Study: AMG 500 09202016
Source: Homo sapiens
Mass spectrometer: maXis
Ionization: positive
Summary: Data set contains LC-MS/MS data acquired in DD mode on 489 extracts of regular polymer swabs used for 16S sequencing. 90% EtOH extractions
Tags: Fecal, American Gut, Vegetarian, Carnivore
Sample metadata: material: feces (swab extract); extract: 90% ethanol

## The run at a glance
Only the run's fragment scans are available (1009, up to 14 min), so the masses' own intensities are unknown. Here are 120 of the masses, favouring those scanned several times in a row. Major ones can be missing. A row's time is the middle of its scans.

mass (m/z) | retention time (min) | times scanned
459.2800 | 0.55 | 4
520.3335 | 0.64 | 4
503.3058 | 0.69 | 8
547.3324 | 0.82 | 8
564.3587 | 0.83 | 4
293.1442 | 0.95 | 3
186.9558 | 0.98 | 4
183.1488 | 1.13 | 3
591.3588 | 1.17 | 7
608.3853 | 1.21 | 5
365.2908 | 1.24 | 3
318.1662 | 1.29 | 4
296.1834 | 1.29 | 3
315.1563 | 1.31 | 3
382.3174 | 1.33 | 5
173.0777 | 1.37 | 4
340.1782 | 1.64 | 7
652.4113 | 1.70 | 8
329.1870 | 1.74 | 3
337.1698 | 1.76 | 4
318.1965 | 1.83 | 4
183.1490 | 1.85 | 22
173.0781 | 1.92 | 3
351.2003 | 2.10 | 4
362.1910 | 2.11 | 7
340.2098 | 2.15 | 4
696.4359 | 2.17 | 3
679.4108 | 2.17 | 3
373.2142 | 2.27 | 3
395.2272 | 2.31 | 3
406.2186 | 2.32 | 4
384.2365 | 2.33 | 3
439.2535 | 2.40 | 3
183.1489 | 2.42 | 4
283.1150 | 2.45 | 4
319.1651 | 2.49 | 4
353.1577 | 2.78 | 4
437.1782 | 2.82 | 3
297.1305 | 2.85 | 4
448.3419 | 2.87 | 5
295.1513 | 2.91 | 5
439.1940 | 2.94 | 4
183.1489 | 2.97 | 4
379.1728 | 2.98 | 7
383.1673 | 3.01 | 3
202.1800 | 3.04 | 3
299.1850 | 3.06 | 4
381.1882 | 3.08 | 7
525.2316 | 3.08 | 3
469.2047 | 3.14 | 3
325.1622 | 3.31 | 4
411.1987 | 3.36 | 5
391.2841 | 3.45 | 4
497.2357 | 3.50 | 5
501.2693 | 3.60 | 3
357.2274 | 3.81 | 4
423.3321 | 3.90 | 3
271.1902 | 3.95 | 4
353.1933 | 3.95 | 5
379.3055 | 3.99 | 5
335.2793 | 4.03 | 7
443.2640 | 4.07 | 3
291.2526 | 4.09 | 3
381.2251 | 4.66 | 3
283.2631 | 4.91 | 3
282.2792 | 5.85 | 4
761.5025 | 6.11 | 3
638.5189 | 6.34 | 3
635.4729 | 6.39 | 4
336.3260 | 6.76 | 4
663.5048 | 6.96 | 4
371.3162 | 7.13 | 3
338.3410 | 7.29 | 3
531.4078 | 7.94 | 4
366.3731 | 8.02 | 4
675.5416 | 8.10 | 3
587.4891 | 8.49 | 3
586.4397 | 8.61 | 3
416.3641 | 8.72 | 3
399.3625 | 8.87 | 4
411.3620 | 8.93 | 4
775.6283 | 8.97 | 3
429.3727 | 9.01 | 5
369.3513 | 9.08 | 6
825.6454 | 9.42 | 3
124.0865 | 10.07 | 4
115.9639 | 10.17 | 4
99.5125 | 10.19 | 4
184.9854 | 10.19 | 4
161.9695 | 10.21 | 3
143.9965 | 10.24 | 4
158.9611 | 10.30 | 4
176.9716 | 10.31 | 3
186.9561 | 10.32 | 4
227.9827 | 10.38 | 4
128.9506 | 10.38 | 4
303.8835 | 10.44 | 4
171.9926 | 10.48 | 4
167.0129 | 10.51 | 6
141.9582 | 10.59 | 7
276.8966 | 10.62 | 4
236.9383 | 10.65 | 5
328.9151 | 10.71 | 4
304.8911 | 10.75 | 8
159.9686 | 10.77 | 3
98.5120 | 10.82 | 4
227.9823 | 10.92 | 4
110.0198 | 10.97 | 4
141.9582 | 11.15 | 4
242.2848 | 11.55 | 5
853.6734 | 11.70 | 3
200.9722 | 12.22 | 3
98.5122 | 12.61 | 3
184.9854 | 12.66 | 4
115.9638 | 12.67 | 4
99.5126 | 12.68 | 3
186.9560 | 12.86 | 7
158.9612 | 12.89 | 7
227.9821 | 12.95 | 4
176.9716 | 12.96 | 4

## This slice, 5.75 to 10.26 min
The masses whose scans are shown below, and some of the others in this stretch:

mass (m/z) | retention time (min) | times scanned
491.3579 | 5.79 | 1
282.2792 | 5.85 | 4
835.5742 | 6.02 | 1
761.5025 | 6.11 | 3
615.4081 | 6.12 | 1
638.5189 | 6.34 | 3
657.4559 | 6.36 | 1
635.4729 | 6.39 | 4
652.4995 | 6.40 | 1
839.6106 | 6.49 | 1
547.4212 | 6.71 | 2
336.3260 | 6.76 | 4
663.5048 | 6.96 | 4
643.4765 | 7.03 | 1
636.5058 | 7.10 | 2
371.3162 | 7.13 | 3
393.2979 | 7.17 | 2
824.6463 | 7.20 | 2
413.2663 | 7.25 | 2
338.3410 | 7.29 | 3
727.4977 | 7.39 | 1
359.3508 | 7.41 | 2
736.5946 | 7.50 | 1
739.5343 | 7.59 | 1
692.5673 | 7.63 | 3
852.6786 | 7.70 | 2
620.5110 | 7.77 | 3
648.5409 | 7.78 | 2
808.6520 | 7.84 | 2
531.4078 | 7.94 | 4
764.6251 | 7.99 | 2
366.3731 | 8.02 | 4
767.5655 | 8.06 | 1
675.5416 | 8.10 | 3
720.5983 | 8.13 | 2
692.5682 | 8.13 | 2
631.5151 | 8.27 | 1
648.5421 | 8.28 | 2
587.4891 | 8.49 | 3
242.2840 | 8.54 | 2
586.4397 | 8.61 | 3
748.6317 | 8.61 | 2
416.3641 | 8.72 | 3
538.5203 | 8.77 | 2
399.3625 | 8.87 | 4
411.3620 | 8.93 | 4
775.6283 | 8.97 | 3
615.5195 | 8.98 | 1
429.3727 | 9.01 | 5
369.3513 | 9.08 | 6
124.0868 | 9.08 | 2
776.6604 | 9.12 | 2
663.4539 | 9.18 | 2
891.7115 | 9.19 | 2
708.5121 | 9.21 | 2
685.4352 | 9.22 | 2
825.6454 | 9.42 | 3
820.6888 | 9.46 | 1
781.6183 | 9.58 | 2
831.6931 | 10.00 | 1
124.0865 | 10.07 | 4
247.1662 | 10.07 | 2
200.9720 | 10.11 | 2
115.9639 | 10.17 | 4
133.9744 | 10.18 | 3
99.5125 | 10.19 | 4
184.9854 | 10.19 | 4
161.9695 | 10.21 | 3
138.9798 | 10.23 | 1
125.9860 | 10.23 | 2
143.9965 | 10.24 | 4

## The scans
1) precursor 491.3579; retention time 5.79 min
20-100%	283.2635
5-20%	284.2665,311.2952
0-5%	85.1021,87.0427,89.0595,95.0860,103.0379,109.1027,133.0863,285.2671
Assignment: [M+H]+ of C26H50O8; probably CCCCCCCCCCCCCCCC(=O)OCCOCCOCCOCCOCC(=O)O or a near isomer. Confidence 0.76.
Fragment ions: 283.2635 C18H35O2+

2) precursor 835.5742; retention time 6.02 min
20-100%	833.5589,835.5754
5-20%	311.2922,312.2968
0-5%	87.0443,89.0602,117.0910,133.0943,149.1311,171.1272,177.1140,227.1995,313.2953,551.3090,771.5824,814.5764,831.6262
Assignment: Tentative composition C42H84NaO14+. This ion alone may not settle the call.

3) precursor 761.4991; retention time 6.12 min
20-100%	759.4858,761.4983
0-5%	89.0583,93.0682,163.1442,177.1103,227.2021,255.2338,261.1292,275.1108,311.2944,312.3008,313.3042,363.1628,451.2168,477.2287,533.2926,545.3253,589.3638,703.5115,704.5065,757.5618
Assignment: Tentative composition C38H74NaO13+.

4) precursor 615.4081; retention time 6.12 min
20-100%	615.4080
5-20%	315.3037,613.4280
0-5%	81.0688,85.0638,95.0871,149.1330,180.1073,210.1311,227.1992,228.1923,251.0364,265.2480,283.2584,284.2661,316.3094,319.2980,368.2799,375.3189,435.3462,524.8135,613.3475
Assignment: Not annotated.

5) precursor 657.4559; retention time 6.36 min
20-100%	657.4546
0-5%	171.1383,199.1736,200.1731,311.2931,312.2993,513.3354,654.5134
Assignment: Tentative composition C34H66NaO10+. This ion alone may not settle the call.

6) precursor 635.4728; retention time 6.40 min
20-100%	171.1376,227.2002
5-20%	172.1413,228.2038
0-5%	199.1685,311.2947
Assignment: [M+H]+ of C34H66O10; a weak lead is CCCCCCCCCCCC(=O)OCCOCCOCCOCCOCCOCCOCCOC(=O)CCCCCCC or something close to it. Confidence 0.69.
Fragment ions: 227.2002 C14H27O2+; 171.1376 C10H19O2+

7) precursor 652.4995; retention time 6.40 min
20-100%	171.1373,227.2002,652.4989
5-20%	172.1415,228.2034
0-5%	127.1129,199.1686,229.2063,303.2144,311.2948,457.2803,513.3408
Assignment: Elutes with scan 6, and the two masses fit one molecule, C34H66O10, as [M+H]+ there and [M+NH4]+ here. [M+NH4]+ of C34H66O10; a weak lead is CCCCCCCCCCCC(=O)OCCOCCOCCOCCOCCOCCOCCOC(=O)CCCCCCC or something close to it. Confidence 0.68. Likely class: Fatty Acyls.
Fragment ions: 652.4989 C34H70NO10+ precursor; 227.2002 C14H27O2+; 171.1373 C10H19O2+

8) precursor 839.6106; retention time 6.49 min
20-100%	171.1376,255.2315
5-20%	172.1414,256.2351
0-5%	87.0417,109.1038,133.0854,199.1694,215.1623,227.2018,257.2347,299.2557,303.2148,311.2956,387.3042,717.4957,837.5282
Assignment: Tentative composition C44H87O14+. This ion alone may not settle the call. Confidence 0.55.
Fragment ions: 255.2315 C16H31O2+; 171.1376 C10H19O2+

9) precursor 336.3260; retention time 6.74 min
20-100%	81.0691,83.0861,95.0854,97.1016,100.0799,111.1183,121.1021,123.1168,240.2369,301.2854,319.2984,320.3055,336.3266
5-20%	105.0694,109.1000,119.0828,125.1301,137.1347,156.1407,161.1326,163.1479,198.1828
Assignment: Ion formula C22H42NO+; adduct and structure open. Confidence 0.98.
Fragment ions: 336.3266 C22H42NO+ precursor; 319.2984 C22H39O+; 163.1479 C12H19+; 161.1326 C12H17+; 123.1168 C9H15+; 109.1000 C8H13+; 105.0694 C8H9+; 97.1016 C7H13+; 95.0854 C7H11+; 83.0861 C6H11+; 81.0691 C6H9+

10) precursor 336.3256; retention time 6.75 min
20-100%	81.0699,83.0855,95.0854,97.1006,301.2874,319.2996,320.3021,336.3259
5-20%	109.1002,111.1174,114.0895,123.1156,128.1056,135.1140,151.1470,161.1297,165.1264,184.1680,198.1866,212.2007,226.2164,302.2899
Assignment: A weak lead: FA 22:2 amide, C22H41NO, [M+H]+. Confidence 0.74.
Fragment ions: 336.3259 C22H42NO+ precursor; 319.2996 C22H39O+; 301.2874 C22H37+; 226.2164 C14H28NO+; 212.2007 C13H26NO+; 165.1264 C11H17O+; 151.1470 C11H19+; 123.1156 C9H15+; 111.1174 C8H15+; 109.1002 C8H13+; 97.1006 C7H13+; 95.0854 C7H11+; 83.0855 C6H11+; 81.0699 C6H9+

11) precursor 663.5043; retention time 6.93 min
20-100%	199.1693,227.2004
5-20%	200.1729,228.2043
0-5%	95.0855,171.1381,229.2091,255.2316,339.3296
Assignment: Ion formula C36H71O10+; adduct and structure open. This ion alone may not settle the call. Confidence 0.94.
Fragment ions: 227.2004 C14H27O2+; 199.1693 C12H23O2+

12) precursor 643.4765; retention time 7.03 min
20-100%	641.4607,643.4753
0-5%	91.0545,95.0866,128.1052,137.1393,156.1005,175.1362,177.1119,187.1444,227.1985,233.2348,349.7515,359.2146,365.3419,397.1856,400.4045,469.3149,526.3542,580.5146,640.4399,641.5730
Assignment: Tentative composition C34H68NaO9+. A better scan would help confirm this.

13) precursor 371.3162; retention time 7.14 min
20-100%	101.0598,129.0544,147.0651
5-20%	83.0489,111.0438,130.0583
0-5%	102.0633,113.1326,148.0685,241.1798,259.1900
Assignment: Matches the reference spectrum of Di(2-ethylhexyl) adipate. Formula C22H42O4, ion [M+H]+, structure CCCCC(CC)COC(=O)CCCCC(=O)OCC(CC)CCCC.
Fragment ions: 259.1900 C14H27O4+; 241.1798 C14H25O3+; 147.0651 C6H11O4+; 129.0544 C6H9O3+; 111.0438 C6H7O2+; 101.0598 C5H9O2+

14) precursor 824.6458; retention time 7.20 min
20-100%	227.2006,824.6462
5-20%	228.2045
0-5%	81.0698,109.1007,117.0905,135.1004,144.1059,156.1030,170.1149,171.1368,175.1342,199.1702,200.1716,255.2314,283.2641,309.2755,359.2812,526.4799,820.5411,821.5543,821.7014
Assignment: C44H90NO12+; most likely C44H86O12 as [M+NH4]+. No structure assigned. Confidence 0.76.
Fragment ions: 824.6462 C44H90NO12+ precursor; 227.2006 C14H27O2+; 171.1368 C10H19O2+
Ranked candidates for C44H86O12 [M+NH4]+: 19% CCCCCCCCCCCCCC(=O)OCCOCCOCCOCCOCCOCCOCCOCCOCCOC(=O)CCCCCCCCCCC (in silico); 81% not listed

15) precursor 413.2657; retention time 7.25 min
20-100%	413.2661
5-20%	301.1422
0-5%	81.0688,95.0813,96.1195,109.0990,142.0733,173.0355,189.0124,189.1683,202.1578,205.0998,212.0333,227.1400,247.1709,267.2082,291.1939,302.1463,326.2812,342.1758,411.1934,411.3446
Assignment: Ion formula C24H38NaO4+; adduct and structure open.

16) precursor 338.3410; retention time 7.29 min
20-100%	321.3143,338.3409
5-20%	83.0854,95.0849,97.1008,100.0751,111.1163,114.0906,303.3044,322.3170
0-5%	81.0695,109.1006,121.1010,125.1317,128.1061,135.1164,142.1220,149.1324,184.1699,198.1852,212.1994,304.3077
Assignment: Lipid FA 22:1 amide (C22H43NO, [M+H]+), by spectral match.
Fragment ions: 338.3409 C22H44NO+ precursor; 321.3143 C22H41O+; 303.3044 C22H39+; 212.1994 C13H26NO+; 198.1852 C12H24NO+; 184.1699 C11H22NO+; 149.1324 C11H17+; 142.1220 C8H16NO+; 135.1164 C10H15+; 128.1061 C7H14NO+; 125.1317 C9H17+; 121.1010 C9H13+; 114.0906 C6H12NO+; 111.1163 C8H15+; 109.1006 C8H13+; 100.0751 C5H10NO+; 97.1008 C7H13+; 95.0849 C7H11+; 83.0854 C6H11+; 81.0695 C6H9+

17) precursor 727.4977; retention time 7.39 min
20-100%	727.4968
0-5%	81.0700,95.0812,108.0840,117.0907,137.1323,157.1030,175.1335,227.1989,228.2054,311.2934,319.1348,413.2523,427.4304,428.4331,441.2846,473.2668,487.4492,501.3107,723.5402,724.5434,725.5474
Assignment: By mass alone: 137.1323 C10H17+, 117.0907 C6H13O2+, 81.0700 C6H9+.

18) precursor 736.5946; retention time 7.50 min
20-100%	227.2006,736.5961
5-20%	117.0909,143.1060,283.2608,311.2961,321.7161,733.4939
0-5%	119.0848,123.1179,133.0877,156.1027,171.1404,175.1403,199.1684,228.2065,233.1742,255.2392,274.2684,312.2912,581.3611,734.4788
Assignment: By mass alone: 119.0848 C9H11+, 117.0909 C6H13O2+.

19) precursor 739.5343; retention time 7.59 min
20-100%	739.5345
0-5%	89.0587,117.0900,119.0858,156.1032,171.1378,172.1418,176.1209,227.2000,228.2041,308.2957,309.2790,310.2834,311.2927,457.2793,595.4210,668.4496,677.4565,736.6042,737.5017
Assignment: By mass alone: 171.1378 C10H19O2+, 119.0858 C9H11+, 89.0587 C4H9O2+.

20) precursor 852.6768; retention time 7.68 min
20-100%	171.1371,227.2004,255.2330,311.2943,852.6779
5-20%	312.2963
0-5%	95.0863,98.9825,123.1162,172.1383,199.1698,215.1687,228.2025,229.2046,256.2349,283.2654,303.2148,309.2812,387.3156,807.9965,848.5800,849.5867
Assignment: C46H94NO12+; most likely C46H90O12 as [M+NH4]+. No structure assigned. Confidence 0.87. Likely class: Glycerolipids. A better scan would help confirm this.
Fragment ions: 852.6779 C46H94NO12+ precursor; 311.2943 C20H39O2+; 227.2004 C14H27O2+; 171.1371 C10H19O2+
Ranked candidates for C46H90O12 [M+NH4]+: 39% CCCCCCCCCCCCCCCC(=O)OCCOCCOCCOCCOCCOCCOCCOCCOCCOC(=O)CCCCCCCCCCC; 5% CCCCCCCCCCCCCC(=O)OCCOCCOCCOCCOCCOCCOCCOCCOCCOC(=O)CCCCCCCCCCCCC (in silico); 56% not listed

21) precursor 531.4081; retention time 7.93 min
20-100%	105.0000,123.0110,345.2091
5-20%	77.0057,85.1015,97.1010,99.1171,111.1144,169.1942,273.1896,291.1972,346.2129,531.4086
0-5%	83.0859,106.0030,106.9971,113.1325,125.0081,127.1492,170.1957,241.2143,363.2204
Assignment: C30H58O5S, [M+H]+, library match (level 2). SMILES CCCCCCCCCCCCOC(=O)CCSCCC(=O)OCCCCCCC(O)CCCCC Chain, branch and double-bond positions are not determined.
Fragment ions: 531.4086 C30H59O5S+ precursor; 363.2204 C18H35O5S+; 345.2091 C18H33O4S+; 291.1972 C15H31O3S+; 169.1942 C12H25+; 123.0110 C3H7O3S+; 113.1325 C8H17+; 105.0000 C3H5O2S+; 99.1171 C7H15+; 97.1010 C7H13+; 85.1015 C6H13+; 83.0859 C6H11+; 77.0057 C2H5OS+

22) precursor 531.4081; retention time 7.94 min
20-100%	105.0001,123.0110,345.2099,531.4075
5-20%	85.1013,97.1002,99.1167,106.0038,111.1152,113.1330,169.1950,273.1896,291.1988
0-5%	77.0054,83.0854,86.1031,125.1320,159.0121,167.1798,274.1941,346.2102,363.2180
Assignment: Level 2: C30H58O5S | [M+H]+ | CCCCCCCCCCCCOC(=O)CCSCCC(=O)OCCCCCCC(O)CCCCC Branching and double-bond position are not determined by this spectrum.
Fragment ions: 531.4075 C30H59O5S+ precursor; 363.2180 C18H35O5S+; 345.2099 C18H33O4S+; 291.1988 C15H31O3S+; 169.1950 C12H25+; 167.1798 C12H23+; 125.1320 C9H17+; 123.0110 C3H7O3S+; 113.1330 C8H17+; 105.0001 C3H5O2S+; 99.1167 C7H15+; 97.1002 C7H13+; 85.1013 C6H13+; 83.0854 C6H11+; 77.0054 C2H5OS+

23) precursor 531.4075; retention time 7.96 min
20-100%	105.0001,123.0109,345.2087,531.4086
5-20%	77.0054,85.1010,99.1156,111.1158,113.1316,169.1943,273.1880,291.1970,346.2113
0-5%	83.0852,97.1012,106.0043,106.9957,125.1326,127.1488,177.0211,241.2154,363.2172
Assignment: [M+H]+ of C30H58O5S; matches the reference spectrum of CCCCCCCCCCCCOC(=O)CCSCCC(=O)OCCCCCCC(O)CCCCC. Chain, branch and double-bond positions are not determined.
Fragment ions: 531.4086 C30H59O5S+ precursor; 345.2087 C18H33O4S+; 291.1970 C15H31O3S+; 273.1880 C15H29O2S+; 241.2154 C15H29O2+; 177.0211 C6H9O4S+; 169.1943 C12H25+; 125.1326 C9H17+; 123.0109 C3H7O3S+; 113.1316 C8H17+; 111.1158 C8H15+; 105.0001 C3H5O2S+; 99.1156 C7H15+; 97.1012 C7H13+; 85.1010 C6H13+; 83.0852 C6H11+; 77.0054 C2H5OS+

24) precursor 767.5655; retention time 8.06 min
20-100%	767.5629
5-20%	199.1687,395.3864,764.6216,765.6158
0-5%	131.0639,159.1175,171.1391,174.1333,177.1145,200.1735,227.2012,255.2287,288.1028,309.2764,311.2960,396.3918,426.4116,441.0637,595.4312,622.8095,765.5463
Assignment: Not annotated.

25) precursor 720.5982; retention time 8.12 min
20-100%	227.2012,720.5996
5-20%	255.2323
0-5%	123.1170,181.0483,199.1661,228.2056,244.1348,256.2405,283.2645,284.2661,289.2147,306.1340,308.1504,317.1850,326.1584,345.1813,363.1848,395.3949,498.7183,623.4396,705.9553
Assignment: Tentative composition C40H82NO9+. This ion alone may not settle the call.

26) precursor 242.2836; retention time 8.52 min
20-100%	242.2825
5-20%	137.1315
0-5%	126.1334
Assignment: Ion formula C16H36N+; adduct and structure open. A better scan would help confirm this.

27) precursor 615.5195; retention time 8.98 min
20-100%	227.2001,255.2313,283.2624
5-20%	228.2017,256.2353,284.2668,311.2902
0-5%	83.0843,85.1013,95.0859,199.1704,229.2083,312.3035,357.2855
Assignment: Tentative composition C36H71O7+. Confidence 0.60.
Fragment ions: 283.2624 C18H35O2+; 255.2313 C16H31O2+; 227.2001 C14H27O2+
Ranked candidates for C36H70O7 [M+H]+: 43% CCCCCCCCCCCCCCCC(=O)OCCOCCOCCOCCOC(=O)CCCCCCCCCCC; 57% not listed

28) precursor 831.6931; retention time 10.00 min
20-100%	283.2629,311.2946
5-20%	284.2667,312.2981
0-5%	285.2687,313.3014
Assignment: Tentative composition C48H95O10+. This ion alone may not settle the call. Confidence 0.61.
Fragment ions: 311.2946 C20H39O2+; 283.2629 C18H35O2+

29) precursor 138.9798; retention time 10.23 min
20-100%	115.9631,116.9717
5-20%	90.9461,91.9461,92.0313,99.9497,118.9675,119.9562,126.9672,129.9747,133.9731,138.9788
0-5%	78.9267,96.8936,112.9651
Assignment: Likely inorganic or metal-containing ion. Confidence 0.80.

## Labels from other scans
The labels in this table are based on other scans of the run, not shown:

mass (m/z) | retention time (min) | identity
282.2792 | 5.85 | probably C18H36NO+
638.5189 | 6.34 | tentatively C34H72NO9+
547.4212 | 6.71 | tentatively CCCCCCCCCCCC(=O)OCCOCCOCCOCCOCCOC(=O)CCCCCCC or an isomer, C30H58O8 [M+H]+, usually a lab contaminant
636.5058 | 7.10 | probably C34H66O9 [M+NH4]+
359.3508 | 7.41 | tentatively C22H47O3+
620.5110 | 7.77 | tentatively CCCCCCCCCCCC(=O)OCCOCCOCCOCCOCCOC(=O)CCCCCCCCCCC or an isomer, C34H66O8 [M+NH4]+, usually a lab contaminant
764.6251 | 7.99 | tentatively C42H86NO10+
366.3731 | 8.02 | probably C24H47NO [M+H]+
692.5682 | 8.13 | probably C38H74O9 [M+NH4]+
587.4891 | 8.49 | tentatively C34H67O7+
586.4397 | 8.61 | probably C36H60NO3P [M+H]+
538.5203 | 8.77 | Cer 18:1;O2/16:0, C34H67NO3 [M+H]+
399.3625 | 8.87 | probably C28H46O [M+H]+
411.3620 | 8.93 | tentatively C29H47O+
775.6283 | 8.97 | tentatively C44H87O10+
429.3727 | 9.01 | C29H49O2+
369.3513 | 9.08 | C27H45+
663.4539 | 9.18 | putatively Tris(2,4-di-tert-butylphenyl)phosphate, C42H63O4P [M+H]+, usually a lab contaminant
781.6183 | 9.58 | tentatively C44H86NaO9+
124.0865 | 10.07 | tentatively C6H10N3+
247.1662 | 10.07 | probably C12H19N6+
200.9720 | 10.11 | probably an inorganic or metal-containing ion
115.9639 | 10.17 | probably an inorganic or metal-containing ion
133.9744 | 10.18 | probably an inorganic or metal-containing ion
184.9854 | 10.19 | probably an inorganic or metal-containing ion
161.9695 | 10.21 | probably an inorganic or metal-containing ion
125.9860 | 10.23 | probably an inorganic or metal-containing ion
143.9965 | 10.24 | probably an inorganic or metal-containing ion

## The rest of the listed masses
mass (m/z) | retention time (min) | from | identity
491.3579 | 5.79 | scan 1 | likely CCCCCCCCCCCCCCCC(=O)OCCOCCOCCOCCOCC(=O)O or an isomer, C26H50O8 [M+H]+, usually a lab contaminant
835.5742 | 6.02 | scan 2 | tentatively C42H84NaO14+
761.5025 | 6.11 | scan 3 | tentatively C38H74NaO13+
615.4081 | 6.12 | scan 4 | no label
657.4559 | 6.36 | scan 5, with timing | probably [M+Na]+ of the molecule that gives 635.4729 (C34H66O10), usually a lab contaminant
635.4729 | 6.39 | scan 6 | tentatively CCCCCCCCCCCC(=O)OCCOCCOCCOCCOCCOCCOCCOC(=O)CCCCCCC or an isomer, C34H66O10 [M+H]+, usually a lab contaminant
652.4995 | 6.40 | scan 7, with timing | probably [M+NH4]+ of the molecule that gives 635.4729 (C34H66O10), usually a lab contaminant
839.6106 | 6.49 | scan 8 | tentatively C44H87O14+
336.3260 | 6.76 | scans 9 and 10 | tentatively FA 22:2 amide, C22H41NO [M+H]+, usually a lab contaminant
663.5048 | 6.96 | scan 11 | probably C36H71O10+, in a PEG-type series, so probably a contaminant
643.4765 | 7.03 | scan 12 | tentatively C34H68NaO9+
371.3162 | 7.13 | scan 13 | putatively Di(2-ethylhexyl) adipate, C22H42O4 [M+H]+, usually a lab contaminant
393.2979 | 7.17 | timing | probably [M+Na]+ of the molecule that gives 371.3162 (putatively Di(2-ethylhexyl) adipate), usually a lab contaminant
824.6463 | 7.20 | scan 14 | probably C44H86O12 [M+NH4]+
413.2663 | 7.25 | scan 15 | probably C24H38NaO4+
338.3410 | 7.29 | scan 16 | putatively FA 22:1 amide, C22H43NO [M+H]+, usually a lab contaminant
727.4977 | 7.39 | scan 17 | no label
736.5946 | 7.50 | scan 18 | no label
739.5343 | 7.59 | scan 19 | no label
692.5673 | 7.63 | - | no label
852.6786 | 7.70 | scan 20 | probably C46H90O12 [M+NH4]+
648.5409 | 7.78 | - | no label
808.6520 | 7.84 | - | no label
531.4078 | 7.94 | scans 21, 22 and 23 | putatively CCCCCCCCCCCCOC(=O)CCSCCC(=O)OCCCCCCC(O)CCCCC or an isomer, C30H58O5S [M+H]+, usually a lab contaminant
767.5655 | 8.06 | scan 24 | no label
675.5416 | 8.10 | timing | probably [M+H]+ of the molecule that gives 692.5682 (C38H74O9)
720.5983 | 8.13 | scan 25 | tentatively C40H82NO9+
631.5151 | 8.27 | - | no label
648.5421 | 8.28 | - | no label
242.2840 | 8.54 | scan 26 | probably C16H36N+
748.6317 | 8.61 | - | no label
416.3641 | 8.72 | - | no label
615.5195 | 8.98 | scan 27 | tentatively C36H71O7+
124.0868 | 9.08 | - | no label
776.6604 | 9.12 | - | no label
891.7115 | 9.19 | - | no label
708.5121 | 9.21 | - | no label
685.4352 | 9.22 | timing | probably [M+Na]+ of the molecule that gives 663.4539 (putatively Tris(2,4-di-tert-butylphenyl)phosphate), usually a lab contaminant
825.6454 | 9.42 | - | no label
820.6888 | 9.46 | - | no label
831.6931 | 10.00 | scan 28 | tentatively C48H95O10+
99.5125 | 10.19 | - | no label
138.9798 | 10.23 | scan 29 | probably an inorganic or metal-containing ion

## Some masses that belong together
- At 6.39 min, 3 masses probably come from one molecule, tentatively CCCCCCCCCCCC(=O)OCCOCCOCCOCCOCCOCCOCCOC(=O)CCCCCCC or an isomer (C34H66O10), usually a lab contaminant: 635.4729 [M+H]+, 657.4559 [M+Na]+ and 652.4995 [M+NH4]+.
- At 7.13 min, 2 masses probably come from one molecule, putatively Di(2-ethylhexyl) adipate (C22H42O4), usually a lab contaminant: 371.3162 [M+H]+ and 393.2979 [M+Na]+.
- At 8.13 min, 2 masses probably come from one molecule, C38H74O9: 692.5682 [M+NH4]+ and 675.5416 [M+H]+.
- At 9.18 min, 2 masses probably come from one molecule, putatively Tris(2,4-di-tert-butylphenyl)phosphate (C42H63O4P), usually a lab contaminant: 663.4539 [M+H]+ and 685.4352 [M+Na]+.